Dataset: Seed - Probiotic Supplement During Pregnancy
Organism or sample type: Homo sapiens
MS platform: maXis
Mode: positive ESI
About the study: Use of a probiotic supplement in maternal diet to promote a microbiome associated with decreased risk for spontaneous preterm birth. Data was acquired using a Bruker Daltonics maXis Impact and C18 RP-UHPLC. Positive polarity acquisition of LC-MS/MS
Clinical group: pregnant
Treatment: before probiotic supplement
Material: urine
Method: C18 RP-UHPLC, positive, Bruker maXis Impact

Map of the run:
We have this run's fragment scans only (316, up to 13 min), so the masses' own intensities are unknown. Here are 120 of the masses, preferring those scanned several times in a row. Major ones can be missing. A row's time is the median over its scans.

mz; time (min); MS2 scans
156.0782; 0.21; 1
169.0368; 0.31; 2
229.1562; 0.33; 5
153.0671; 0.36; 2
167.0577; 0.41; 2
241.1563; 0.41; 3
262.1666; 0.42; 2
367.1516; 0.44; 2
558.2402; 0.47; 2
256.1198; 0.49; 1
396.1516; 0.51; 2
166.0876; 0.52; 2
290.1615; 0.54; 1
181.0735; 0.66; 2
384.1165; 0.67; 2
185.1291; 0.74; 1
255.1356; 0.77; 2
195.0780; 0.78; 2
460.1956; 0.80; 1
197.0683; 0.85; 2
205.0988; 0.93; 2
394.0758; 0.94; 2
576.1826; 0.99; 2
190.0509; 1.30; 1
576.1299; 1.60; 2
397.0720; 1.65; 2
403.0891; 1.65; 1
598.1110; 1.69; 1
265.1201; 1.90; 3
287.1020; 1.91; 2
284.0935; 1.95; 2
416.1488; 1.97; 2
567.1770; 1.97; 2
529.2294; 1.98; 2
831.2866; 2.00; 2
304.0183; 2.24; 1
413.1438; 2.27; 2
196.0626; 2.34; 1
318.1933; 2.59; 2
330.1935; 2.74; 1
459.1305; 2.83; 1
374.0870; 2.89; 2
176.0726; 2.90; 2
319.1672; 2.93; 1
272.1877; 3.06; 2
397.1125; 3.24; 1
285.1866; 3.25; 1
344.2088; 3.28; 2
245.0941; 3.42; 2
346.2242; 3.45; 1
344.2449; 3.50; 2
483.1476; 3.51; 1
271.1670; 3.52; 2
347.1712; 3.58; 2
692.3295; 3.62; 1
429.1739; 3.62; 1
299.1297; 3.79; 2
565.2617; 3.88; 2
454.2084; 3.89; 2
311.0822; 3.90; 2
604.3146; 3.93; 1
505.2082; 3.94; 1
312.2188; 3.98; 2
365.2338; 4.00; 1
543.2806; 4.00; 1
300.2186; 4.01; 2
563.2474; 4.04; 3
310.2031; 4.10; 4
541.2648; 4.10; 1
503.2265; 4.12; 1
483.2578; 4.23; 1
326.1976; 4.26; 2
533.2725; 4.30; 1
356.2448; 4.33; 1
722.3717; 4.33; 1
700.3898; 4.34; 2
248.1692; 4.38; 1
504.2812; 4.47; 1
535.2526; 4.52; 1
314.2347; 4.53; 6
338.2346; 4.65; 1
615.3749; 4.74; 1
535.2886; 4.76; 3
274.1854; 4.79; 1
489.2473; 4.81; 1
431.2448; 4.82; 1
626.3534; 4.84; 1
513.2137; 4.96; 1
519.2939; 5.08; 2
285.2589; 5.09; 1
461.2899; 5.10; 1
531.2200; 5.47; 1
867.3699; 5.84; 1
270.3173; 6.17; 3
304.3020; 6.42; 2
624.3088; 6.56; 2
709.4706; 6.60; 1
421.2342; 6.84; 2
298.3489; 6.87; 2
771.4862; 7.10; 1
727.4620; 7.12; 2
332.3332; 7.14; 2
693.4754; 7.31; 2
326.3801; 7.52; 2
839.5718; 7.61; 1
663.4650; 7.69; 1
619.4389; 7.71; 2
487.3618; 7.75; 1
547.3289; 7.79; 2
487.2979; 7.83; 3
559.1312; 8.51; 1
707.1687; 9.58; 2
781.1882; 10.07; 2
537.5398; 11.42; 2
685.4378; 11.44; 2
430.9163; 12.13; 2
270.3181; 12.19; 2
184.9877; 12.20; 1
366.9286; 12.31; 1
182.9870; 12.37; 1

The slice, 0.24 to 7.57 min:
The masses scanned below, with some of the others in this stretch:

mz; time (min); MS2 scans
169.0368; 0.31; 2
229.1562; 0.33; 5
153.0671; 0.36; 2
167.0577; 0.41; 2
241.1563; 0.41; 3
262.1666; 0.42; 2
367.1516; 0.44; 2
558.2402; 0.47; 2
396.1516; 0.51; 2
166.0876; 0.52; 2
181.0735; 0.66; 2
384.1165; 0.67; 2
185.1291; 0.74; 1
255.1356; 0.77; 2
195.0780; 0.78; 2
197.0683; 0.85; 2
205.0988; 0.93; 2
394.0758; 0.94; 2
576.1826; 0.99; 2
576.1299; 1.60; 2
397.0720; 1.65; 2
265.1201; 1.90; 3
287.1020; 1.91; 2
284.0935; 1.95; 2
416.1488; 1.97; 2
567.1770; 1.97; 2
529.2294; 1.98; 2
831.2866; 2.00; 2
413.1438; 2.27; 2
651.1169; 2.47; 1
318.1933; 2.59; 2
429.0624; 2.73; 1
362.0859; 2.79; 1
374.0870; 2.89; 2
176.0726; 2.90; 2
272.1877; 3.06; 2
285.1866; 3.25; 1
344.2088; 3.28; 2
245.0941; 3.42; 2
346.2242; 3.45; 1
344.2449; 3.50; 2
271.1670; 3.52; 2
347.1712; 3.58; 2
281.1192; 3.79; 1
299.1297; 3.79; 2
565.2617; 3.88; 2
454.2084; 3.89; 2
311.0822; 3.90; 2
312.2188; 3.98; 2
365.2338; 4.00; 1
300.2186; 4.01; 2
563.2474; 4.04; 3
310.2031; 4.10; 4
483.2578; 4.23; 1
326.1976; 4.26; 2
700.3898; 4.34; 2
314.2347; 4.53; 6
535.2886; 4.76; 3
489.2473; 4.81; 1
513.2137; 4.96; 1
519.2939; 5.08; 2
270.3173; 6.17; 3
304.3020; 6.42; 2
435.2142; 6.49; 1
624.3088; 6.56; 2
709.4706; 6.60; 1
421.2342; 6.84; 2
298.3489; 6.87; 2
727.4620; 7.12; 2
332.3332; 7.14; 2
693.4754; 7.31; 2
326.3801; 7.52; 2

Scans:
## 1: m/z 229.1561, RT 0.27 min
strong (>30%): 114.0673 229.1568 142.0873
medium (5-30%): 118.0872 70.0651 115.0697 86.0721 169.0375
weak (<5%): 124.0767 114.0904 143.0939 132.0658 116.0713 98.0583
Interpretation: Tentative composition C11H21N2O3+. A better scan would help confirm this.

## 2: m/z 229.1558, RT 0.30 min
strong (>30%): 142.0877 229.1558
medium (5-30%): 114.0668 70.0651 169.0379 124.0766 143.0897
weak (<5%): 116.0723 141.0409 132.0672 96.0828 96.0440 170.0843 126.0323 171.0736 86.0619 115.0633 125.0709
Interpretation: [M]+ of C11H21N2O3; best candidate, uncertain: Tmap, CC(C(=O)N1CCCC1C(=O)[O-])[N+](C)(C)C. Estimated probability 0.62.
Possible structures (probability): Tmap, CC(C(=O)N1CCCC1C(=O)[O-])[N+](C)(C)C as [M]+ 0.62 | C[N+](C)(C)CCC(=O)N1CCCC1C(=O)O as [M]+ (in silico) 0.03 | none of these 0.35
Peak formulas, by exact mass: m/z 229.1558 C11H21N2O3+ (precursor) | m/z 142.0877 C7H12NO2+ (C4H9NO lost) | m/z 124.0766 C7H10NO+ (C4H11NO2 lost) | m/z 70.0651 C4H8N+ (C7H13NO3 lost)

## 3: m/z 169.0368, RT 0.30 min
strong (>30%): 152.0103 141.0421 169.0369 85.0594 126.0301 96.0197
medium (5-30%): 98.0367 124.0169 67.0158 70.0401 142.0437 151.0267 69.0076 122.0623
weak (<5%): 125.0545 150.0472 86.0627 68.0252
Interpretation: Likely Uric acid, O=c1[nH]c(=O)c2[nH]c(O)nc2[nH]1 (C5H4N4O3, [M+H]+). Estimated probability 0.83. Class: Imidazopyrimidines.
Possible structures for C5H4N4O3 [M+H]+ (probability): Uric acid, O=c1[nH]c(=O)c2[nH]c(O)nc2[nH]1 0.83 | 2,4-dihydro-1H-pyrazolo[4,3-d]pyrimidine-3,5,7-trione, O=c1[nH]c(=O)c2[nH][nH]c(=O)c2[nH]1 0.04 | none of these 0.13
Peak formulas, by exact mass: m/z 169.0369 C5H5N4O3+ (precursor) | m/z 151.0267 C5H3N4O2+ (H2O lost) | m/z 141.0421 C4H5N4O2+ (CO lost) | m/z 126.0301 C4H4N3O2+ (HNCO lost) | m/z 98.0367 C3H4N3O+ (C2HNO2 lost) | m/z 96.0197 C3H2N3O+ (C2H3NO2 lost)

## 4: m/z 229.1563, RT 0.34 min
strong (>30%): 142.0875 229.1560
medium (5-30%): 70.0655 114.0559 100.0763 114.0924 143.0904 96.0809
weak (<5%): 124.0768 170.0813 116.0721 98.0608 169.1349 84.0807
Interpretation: [M]+ of C11H21N2O3; best candidate, uncertain: Tmap, CC(C(=O)N1CCCC1C(=O)[O-])[N+](C)(C)C. Estimated probability 0.68.
Possible structures (probability): Tmap, CC(C(=O)N1CCCC1C(=O)[O-])[N+](C)(C)C as [M]+ 0.68 | C[N+](C)(C)CCC(=O)N1CCCC1C(=O)O as [M]+ (in silico) 0.03 | none of these 0.29
Peak formulas, by exact mass: m/z 229.1560 C11H21N2O3+ (precursor) | m/z 142.0875 C7H12NO2+ (C4H9NO lost) | m/z 124.0768 C7H10NO+ (C4H11NO2 lost) | m/z 114.0924 C6H12NO+ (C5H9NO2 lost) | m/z 114.0559 C5H8NO2+ (C6H13NO lost) | m/z 100.0763 C5H10NO+ (C6H11NO2 lost) | m/z 96.0809 C6H10N+ (C5H11NO3 lost) | m/z 70.0655 C4H8N+ (C7H13NO3 lost)

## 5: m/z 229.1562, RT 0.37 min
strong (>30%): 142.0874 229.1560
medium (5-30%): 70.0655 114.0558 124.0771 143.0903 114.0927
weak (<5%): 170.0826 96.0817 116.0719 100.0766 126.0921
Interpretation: [M]+ of C11H21N2O3; best candidate, uncertain: Tmap, CC(C(=O)N1CCCC1C(=O)[O-])[N+](C)(C)C. Estimated probability 0.69.
Possible structures (probability): Tmap, CC(C(=O)N1CCCC1C(=O)[O-])[N+](C)(C)C as [M]+ 0.69 | C[N+](C)(C)CCC(=O)N1CCCC1C(=O)O as [M]+ (in silico) 0.03 | none of these 0.28
Peak formulas, by exact mass: m/z 229.1560 C11H21N2O3+ (precursor) | m/z 170.0826 C8H12NO3+ (C3H9N lost) | m/z 142.0874 C7H12NO2+ (C4H9NO lost) | m/z 124.0771 C7H10NO+ (C4H11NO2 lost) | m/z 114.0927 C6H12NO+ (C5H9NO2 lost) | m/z 114.0558 C5H8NO2+ (C6H13NO lost) | m/z 96.0817 C6H10N+ (C5H11NO3 lost) | m/z 70.0655 C4H8N+ (C7H13NO3 lost)

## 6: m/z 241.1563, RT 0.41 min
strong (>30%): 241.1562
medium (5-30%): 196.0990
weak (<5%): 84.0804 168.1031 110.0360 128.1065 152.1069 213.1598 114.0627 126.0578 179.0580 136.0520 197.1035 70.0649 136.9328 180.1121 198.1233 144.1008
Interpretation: Tentative composition C12H21N2O3+. A better scan would help confirm this.

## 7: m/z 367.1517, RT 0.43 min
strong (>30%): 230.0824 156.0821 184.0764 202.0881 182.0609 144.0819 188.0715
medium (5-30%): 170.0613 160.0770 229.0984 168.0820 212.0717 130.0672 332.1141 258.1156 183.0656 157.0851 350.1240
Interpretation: Losses from the precursor: H2O + NH3 to 332.1141. Small ions: 156.0821 C11H10N+, 144.0819 C10H10N+, 130.0672 C9H8N+. Possible markers: 130.0672 (indole methylene). No confident formula. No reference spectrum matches.

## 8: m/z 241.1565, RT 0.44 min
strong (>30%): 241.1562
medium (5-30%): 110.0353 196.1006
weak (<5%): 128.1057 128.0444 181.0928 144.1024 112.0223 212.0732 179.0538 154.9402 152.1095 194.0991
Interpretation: Tentative composition C12H21N2O3+. A better scan would help confirm this.

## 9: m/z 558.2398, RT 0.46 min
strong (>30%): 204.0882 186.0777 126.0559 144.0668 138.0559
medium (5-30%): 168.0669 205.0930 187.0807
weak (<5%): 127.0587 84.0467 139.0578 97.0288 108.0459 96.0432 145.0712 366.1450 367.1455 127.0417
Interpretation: The ion is C22H40NO15+. Estimated probability 0.99. Class: Organooxygen compounds.
Peak formulas, by exact mass: m/z 204.0882 C8H14NO5+ | m/z 186.0777 C8H12NO4+ | m/z 168.0669 C8H10NO3+ | m/z 144.0668 C6H10NO3+ | m/z 138.0559 C7H8NO2+ | m/z 126.0559 C6H8NO2+

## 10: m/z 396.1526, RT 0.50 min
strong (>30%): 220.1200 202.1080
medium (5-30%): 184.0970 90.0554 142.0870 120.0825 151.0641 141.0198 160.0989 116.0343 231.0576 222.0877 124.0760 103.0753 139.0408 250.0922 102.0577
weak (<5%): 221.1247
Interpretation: C15H26NO11+; most likely C15H25NO11 as [M+H]+. No structure assigned. Estimated probability 0.94.
Possible structures for C15H25NO11 [M+H]+ (probability): CC(C)(CO)C(O)C(=O)NCCC(=O)OC1OC(C(=O)O)C(O)C(O)C1O (in silico) 0.17 | none of these 0.83
Peak formulas, by exact mass: m/z 220.1200 C9H18NO5+ (C6H8O6 lost) | m/z 202.1080 C9H16NO4+ (C6H10O7 lost) | m/z 160.0989 C7H14NO3+ | m/z 151.0641 C8H9NO2+• | m/z 142.0870 C7H12NO2+ | m/z 141.0198 C6H5O4+ | m/z 139.0408 C7H7O3+ | m/z 124.0760 C7H10NO+ | m/z 120.0825 C8H10N+ | m/z 116.0343 C4H6NO3+ | m/z 103.0753 C5H11O2+ | m/z 90.0554 C3H8NO2+

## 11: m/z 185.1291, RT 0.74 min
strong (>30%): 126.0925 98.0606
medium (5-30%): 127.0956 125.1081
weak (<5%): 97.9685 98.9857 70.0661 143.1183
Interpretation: Likely N-[3-(2-oxopyrrolidin-1-yl)propyl]acetamide, CC(=O)NCCCN1CCCC1=O (C9H16N2O2, [M+H]+). Estimated probability 0.77.
Possible structures for C9H16N2O2 [M+H]+ (probability): N-[3-(2-oxopyrrolidin-1-yl)propyl]acetamide, CC(=O)NCCCN1CCCC1=O 0.77 | none of these 0.23
Peak formulas, by exact mass: m/z 126.0925 C7H12NO+ (C2H5NO lost) | m/z 125.1081 C7H13N2+ (C2H4O2 lost) | m/z 98.0606 C5H8NO+ (C4H9NO lost)

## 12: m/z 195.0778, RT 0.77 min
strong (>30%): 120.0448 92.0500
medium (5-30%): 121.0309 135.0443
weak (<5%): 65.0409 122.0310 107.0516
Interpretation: Likely 4-Aminohippuric acid, Nc1ccc(C(=O)NCC(=O)O)cc1 (C9H10N2O3, [M+H]+). Estimated probability 0.82. Class: Benzene and substituted derivatives.
Possible structures for C9H10N2O3 [M+H]+ (probability): 4-Aminohippuric acid, Nc1ccc(C(=O)NCC(=O)O)cc1 0.82 | none of these 0.18
Peak formulas, by exact mass: m/z 135.0443 C8H7O2+ (CH4N2O lost) | m/z 120.0448 C7H6NO+ (C2H5NO2 lost) | m/z 92.0500 C6H6N+ (C3H5NO3 lost)

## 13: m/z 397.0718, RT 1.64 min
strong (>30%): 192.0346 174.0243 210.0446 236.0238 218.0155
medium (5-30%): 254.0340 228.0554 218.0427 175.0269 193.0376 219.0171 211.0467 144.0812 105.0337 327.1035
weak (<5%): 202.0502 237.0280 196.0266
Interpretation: Small ions: 144.0812 C10H10N+. Tentative formulas, best first: C16H17N2O8S+, score 0.27. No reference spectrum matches.

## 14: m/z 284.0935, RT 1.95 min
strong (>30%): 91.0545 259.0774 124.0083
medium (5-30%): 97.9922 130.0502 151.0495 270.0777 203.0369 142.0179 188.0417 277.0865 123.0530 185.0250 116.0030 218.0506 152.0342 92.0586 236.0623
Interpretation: Small ions: 91.0545 C7H7+. Possible markers: 91.0545 (benzyl or tropylium). No confident formula. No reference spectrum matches.

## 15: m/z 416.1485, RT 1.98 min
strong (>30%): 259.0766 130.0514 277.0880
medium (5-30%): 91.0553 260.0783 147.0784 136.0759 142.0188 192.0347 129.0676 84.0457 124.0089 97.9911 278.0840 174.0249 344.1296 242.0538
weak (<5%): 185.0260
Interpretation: Small ions: 130.0514 C5H8NO3+, 91.0553 C7H7+, 84.0457 C4H6NO+. Possible markers: 91.0553 (benzyl or tropylium). No confident formula. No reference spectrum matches.

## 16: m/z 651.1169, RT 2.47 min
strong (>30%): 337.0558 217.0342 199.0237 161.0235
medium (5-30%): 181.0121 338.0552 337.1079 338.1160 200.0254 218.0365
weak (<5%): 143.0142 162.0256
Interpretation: The ion is C26H28NaO18+. Estimated probability 0.99. Class: Organooxygen compounds.
Peak formulas, by exact mass: m/z 337.0558 C13H14NaO9+ | m/z 217.0342 C6H10NaO7+ | m/z 199.0237 C6H8NaO6+ | m/z 181.0121 C6H6NaO5+

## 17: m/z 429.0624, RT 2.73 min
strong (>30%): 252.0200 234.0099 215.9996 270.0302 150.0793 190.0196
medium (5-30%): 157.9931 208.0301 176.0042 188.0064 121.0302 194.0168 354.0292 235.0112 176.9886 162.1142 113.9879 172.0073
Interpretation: Losses from the precursor: C2H5NO2 to 354.0292. Tentative formulas, best first: C16H17N2O10S+, score 0.14. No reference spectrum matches.

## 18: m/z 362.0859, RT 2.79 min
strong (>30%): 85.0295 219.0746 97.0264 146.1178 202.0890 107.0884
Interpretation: C15H17NNaO8+; most likely C15H17NO8 as [M+Na]+. No structure assigned. Another ion of the same compound would help confirm this. Estimated probability 0.78.
Peak formulas, by exact mass: m/z 202.0890 C12H12NO2+ (C3H5NaO6 lost) | m/z 97.0264 C3H6NaO2+ | m/z 85.0295 C4H5O2+

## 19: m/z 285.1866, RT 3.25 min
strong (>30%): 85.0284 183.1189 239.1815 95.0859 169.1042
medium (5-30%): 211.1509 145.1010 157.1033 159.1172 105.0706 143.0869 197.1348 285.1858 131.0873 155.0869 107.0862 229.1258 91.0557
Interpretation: The ion is C19H25O2+. Estimated probability 0.99.
Peak formulas, by exact mass: m/z 285.1858 C19H25O2+ (precursor) | m/z 239.1815 C18H23+ (CH2O2 lost) | m/z 229.1258 C15H17O2+ (C4H8 lost) | m/z 211.1509 C16H19+ (C3H6O2 lost) | m/z 197.1348 C15H17+ (C4H8O2 lost) | m/z 183.1189 C14H15+ (C5H10O2 lost) | m/z 157.1033 C12H13+ (C7H12O2 lost) | m/z 155.0869 C12H11+ (C7H14O2 lost) | m/z 143.0869 C11H11+ (C8H14O2 lost) | m/z 131.0873 C10H11+ (C9H14O2 lost) | m/z 107.0862 C8H11+ (C11H14O2 lost) | m/z 105.0706 C8H9+ (C11H16O2 lost) | m/z 95.0859 C7H11+ (C12H14O2 lost) | m/z 91.0557 C7H7+ (C12H18O2 lost) | m/z 85.0284 C4H5O2+

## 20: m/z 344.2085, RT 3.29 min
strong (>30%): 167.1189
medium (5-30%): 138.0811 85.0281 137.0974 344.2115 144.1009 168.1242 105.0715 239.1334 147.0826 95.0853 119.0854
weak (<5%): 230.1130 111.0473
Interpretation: The ion is C17H30NO6+. A better scan would help confirm this. Much of the strong signal is not assigned to this ion.

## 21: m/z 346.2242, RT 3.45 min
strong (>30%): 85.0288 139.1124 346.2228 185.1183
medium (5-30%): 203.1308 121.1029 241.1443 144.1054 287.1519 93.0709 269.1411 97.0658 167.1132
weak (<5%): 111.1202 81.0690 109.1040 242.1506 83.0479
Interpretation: The ion is C17H32NO6+. Estimated probability 1.00.
Peak formulas, by exact mass: m/z 346.2228 C17H32NO6+ (precursor) | m/z 287.1519 C14H23O6+ (C3H9N lost) | m/z 269.1411 C14H21O5+ | m/z 241.1443 C13H21O4+ (C4H11NO2 lost) | m/z 203.1308 C10H19O4+ (C7H13NO2 lost) | m/z 185.1183 C10H17O3+ (C7H15NO3 lost) | m/z 139.1124 C9H15O+ | m/z 121.1029 C9H13+ | m/z 97.0658 C6H9O+ | m/z 93.0709 C7H9+ | m/z 85.0288 C4H5O2+

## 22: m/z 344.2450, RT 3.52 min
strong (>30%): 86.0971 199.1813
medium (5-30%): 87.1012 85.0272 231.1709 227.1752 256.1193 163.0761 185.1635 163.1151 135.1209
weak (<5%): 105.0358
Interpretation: Tentatively the lipid CAR 11:1;O (C18H33NO5, [M+H]+). A better scan would help confirm this. Estimated probability 0.72.
Peak formulas, by exact mass: m/z 163.0761 C10H11O2+ | m/z 86.0971 C5H12N+

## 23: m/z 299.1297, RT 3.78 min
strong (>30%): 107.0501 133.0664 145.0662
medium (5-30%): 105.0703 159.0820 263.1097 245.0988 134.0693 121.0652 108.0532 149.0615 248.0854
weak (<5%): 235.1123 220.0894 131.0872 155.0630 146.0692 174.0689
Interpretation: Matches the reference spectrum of Enterolactone. Formula C18H18O4, ion [M+H]+, structure O=C1OCC(Cc2cccc(O)c2)C1Cc1cccc(O)c1. Class: Lignans, neolignans and related compounds / Furanoid lignans.
Peak formulas, by exact mass: m/z 263.1097 C18H15O2+ (2 H2O lost) | m/z 245.0988 C18H13O+ (3 H2O lost) | m/z 235.1123 C17H15O+ (CH2O2 + H2O lost) | m/z 159.0820 C11H11O+ (C7H8O3 lost) | m/z 149.0615 C9H9O2+ (C9H10O2 lost) | m/z 145.0662 C10H9O+ (C8H10O3 lost) | m/z 133.0664 C9H9O+ (C9H10O3 lost) | m/z 121.0652 C8H9O+ (C10H10O3 lost) | m/z 107.0501 C7H7O+ (C11H12O3 lost) | m/z 105.0703 C8H9+ (C10H10O4 lost)

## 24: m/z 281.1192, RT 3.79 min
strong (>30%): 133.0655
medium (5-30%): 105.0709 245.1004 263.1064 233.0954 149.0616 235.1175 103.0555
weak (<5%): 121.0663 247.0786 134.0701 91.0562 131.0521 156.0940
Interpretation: Comes out with scan 23, and the two masses fit one molecule, C18H18O4, as [M+H]+ there and [M+H-H2O]+ here. So this ion is probably C18H17O3+.
Peak formulas, by exact mass: m/z 247.0786 C17H11O2+ | m/z 149.0616 C9H9O2+ (C9H8O lost) | m/z 133.0655 C9H9O+ (C9H8O2 lost) | m/z 121.0663 C8H9O+ (C10H8O2 lost) | m/z 105.0709 C8H9+ (C10H8O3 lost) | m/z 103.0555 C8H7+ (C10H10O3 lost)

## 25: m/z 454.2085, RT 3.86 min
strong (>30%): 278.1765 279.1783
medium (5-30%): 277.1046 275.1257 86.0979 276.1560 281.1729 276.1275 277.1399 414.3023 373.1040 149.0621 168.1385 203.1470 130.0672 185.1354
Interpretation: C22H32NO9+; most likely C22H31NO9 as [M+H]+. No structure assigned. A better scan would help confirm this. Estimated probability 0.77.
Possible structures for C22H31NO9 [M+H]+ (probability): O=C(O)C1OC(Oc2cc(CCCCC(=O)N3CCCCC3)ccc2O)C(O)C(O)C1O (in silico) 0.06 | O=C(O)C1OC(Oc2ccc(CCCCC(=O)N3CCCCC3)cc2O)C(O)C(O)C1O (in silico) 0.05 | none of these 0.89
Peak formulas, by exact mass: m/z 278.1765 C16H24NO3+ (C6H8O6 lost) | m/z 130.0672 C9H8N+ | m/z 86.0979 C5H12N+

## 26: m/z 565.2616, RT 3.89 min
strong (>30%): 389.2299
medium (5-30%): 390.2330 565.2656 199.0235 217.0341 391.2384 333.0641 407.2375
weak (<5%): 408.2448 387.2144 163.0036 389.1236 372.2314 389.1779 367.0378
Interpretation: Tentative composition C27H42NaO11+. A better scan would help confirm this.

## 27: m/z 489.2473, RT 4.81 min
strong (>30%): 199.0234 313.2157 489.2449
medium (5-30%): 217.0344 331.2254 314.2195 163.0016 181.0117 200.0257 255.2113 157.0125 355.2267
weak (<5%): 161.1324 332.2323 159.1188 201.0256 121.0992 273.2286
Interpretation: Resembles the [M+Na]+ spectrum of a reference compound (CC(CC(=O)O)C1CCC2C3C(O)CC4CC(OC5OC(C(=O)O)C(O)C(O)C5O)CCC4(C)C3CCC12C, m/z 577.2983); the precursor differs by -C4H8O2. That gives C25H38O8 ([M+Na]+). Treat the relationship as a lead only.
Peak formulas, by exact mass: m/z 489.2449 C25H38NaO8+ (precursor) | m/z 355.2267 C21H32NaO3+ (C4H6O5 lost) | m/z 331.2254 C19H32NaO3+ (C6H6O5 lost) | m/z 313.2157 C19H30NaO2+ (C6H8O6 lost) | m/z 217.0344 C6H10NaO7+ | m/z 199.0234 C6H8NaO6+ | m/z 181.0117 C6H6NaO5+ | m/z 163.0016 C6H4NaO4+ | m/z 159.1188 C12H15+ | m/z 157.0125 C4H6NaO5+

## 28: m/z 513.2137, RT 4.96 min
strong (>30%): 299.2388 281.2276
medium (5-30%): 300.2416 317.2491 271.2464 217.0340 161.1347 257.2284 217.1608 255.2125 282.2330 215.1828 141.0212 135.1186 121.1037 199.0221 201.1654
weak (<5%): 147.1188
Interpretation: Small ions: 161.1347 C12H17+, 135.1186 C10H15+. No confident formula. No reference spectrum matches.

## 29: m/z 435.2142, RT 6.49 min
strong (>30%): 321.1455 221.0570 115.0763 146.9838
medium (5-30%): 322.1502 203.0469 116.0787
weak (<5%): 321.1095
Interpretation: C18H37NaO8P+; most likely C18H37O8P as [M+Na]+. No structure assigned. Estimated probability 0.98. Class: Organic phosphoric acids and derivatives.
Possible structures for C18H37O8P [M+Na]+ (probability): bis(2-butoxyethyl) 2-(4-oxobutoxy)ethyl phosphate, CCCCOCCOP(=O)(OCCOCCCC)OCCOCCCC=O 0.11 | CCCCOCCOP(=O)(OCCOCCCC)OCCOC(=O)CCC (in silico) 0.08 | CCCCOCCOP(=O)(OCCOCCCC)OCCOC(=O)C(C)C (in silico) 0.03 | none of these 0.78
Peak formulas, by exact mass: m/z 321.1455 C12H27NaO6P+ (C6H10O2 lost) | m/z 221.0570 C6H15NaO5P+ | m/z 203.0469 C6H13NaO4P+ | m/z 146.9838 C2H5NaO4P+ | m/z 115.0763 C6H11O2+

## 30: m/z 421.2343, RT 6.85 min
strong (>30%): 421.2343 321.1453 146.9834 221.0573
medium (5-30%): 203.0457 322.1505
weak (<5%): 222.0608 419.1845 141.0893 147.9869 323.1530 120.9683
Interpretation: C18H39NaO7P+; most likely C18H39O7P as [M+Na]+. No structure assigned. Estimated probability 0.99. Class: Organic phosphoric acids and derivatives.
Possible structures for C18H39O7P [M+Na]+ (probability): Tri(butoxyethyl)phosphate, CCCCOCCOP(=O)(OCCOCCCC)OCCOCCCC 0.17 | none of these 0.83
Peak formulas, by exact mass: m/z 421.2343 C18H39NaO7P+ (precursor) | m/z 321.1453 C12H27NaO6P+ (C6H12O lost) | m/z 221.0573 C6H15NaO5P+ | m/z 203.0457 C6H13NaO4P+ | m/z 146.9834 C2H5NaO4P+

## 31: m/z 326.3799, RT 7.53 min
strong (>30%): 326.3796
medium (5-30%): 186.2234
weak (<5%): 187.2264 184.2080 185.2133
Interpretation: [M]+ of C22H48N: Didecyl-dimethylammonium, CCCCCCCCCC[N+](C)(C)CCCCCCCCCC, or an isomer much like it. Estimated probability 0.96. Class: Organonitrogen compounds.
Peak formulas, by exact mass: m/z 326.3796 C22H48N+ (precursor) | m/z 186.2234 C12H28N+ (C10H20 lost) | m/z 184.2080 C12H26N+ (C10H22 lost)

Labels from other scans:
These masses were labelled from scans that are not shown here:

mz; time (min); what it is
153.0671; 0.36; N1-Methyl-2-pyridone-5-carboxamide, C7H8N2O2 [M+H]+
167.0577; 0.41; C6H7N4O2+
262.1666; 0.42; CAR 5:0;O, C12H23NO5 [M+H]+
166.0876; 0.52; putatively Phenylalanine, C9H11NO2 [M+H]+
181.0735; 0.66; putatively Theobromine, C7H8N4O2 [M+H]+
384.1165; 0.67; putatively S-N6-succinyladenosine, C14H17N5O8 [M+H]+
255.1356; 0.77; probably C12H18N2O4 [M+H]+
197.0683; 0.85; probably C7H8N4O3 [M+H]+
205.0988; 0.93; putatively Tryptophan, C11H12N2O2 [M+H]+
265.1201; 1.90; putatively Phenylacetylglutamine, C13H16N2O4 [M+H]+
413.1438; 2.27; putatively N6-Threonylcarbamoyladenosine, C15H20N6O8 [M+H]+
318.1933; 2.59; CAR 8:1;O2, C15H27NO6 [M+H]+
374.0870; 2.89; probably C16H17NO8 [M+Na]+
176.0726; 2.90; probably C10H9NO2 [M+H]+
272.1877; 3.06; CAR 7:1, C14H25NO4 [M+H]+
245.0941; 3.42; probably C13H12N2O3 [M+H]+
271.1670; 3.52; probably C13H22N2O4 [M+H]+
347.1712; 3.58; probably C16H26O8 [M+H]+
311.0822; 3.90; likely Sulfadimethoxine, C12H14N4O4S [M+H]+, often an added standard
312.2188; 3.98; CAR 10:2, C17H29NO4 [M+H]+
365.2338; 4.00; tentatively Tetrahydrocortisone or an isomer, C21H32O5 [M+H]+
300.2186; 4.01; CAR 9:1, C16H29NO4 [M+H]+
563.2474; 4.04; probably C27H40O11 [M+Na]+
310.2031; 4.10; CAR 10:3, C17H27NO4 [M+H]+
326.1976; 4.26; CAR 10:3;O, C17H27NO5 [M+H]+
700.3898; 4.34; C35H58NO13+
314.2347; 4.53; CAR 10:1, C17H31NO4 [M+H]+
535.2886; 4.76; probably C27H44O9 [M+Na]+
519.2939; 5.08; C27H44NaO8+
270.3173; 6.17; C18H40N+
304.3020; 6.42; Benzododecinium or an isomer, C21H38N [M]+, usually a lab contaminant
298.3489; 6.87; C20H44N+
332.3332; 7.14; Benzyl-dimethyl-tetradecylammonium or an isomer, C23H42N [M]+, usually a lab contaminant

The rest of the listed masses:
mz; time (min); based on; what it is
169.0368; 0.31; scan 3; likely Uric acid, C5H4N4O3 [M+H]+
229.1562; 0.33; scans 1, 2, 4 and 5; tentatively Tmap, C11H21N2O3 [M]+
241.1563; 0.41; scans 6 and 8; tentatively C12H21N2O3+
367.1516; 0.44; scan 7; unassigned
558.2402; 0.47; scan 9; C22H40NO15+
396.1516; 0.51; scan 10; probably C15H25NO11 [M+H]+
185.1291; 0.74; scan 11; likely N-[3-(2-oxopyrrolidin-1-yl)propyl]acetamide, C9H16N2O2 [M+H]+
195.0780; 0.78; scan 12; likely 4-Aminohippuric acid, C9H10N2O3 [M+H]+
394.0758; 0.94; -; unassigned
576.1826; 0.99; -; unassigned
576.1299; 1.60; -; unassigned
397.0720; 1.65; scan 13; unassigned
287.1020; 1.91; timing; probably [M+Na]+ of the molecule that gives 265.1201 (putatively Phenylacetylglutamine)
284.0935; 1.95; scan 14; unassigned
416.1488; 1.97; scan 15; unassigned
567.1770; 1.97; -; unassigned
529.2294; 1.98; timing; probably [2M+H]+ of the molecule that gives 265.1201 (putatively Phenylacetylglutamine)
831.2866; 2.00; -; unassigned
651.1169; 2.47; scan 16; C26H28NaO18+
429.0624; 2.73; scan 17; unassigned
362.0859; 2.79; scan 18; probably C15H17NO8 [M+Na]+
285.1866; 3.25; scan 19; C19H25O2+
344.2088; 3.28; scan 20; probably C17H30NO6+ (the spectrum may be mixed)
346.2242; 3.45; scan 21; C17H32NO6+
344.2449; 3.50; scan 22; tentatively CAR 11:1;O, C18H33NO5 [M+H]+
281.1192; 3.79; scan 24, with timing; probably [M+H-H2O]+ of the molecule that gives 299.1297 (putatively Enterolactone)
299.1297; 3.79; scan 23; putatively Enterolactone, C18H18O4 [M+H]+
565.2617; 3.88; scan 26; tentatively C27H42NaO11+
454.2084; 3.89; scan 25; probably C22H31NO9 [M+H]+
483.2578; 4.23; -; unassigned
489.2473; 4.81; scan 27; probably C25H38O8 [M+Na]+
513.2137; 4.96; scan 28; unassigned
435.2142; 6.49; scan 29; probably C18H37O8P [M+Na]+
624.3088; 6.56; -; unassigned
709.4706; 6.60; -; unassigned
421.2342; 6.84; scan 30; probably C18H39O7P [M+Na]+
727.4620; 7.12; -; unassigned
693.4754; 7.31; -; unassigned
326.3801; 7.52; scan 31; Didecyl-dimethylammonium or an isomer, C22H48N [M]+, usually a lab contaminant

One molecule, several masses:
- At 1.90 min, 3 masses probably come from one molecule, putatively Phenylacetylglutamine (C13H16N2O4): 265.1201 [M+H]+, 287.1020 [M+Na]+ and 529.2294 [2M+H]+.
- At 3.79 min, 2 masses probably come from one molecule, putatively Enterolactone (C18H18O4): 299.1297 [M+H]+ and 281.1192 [M+H-H2O]+.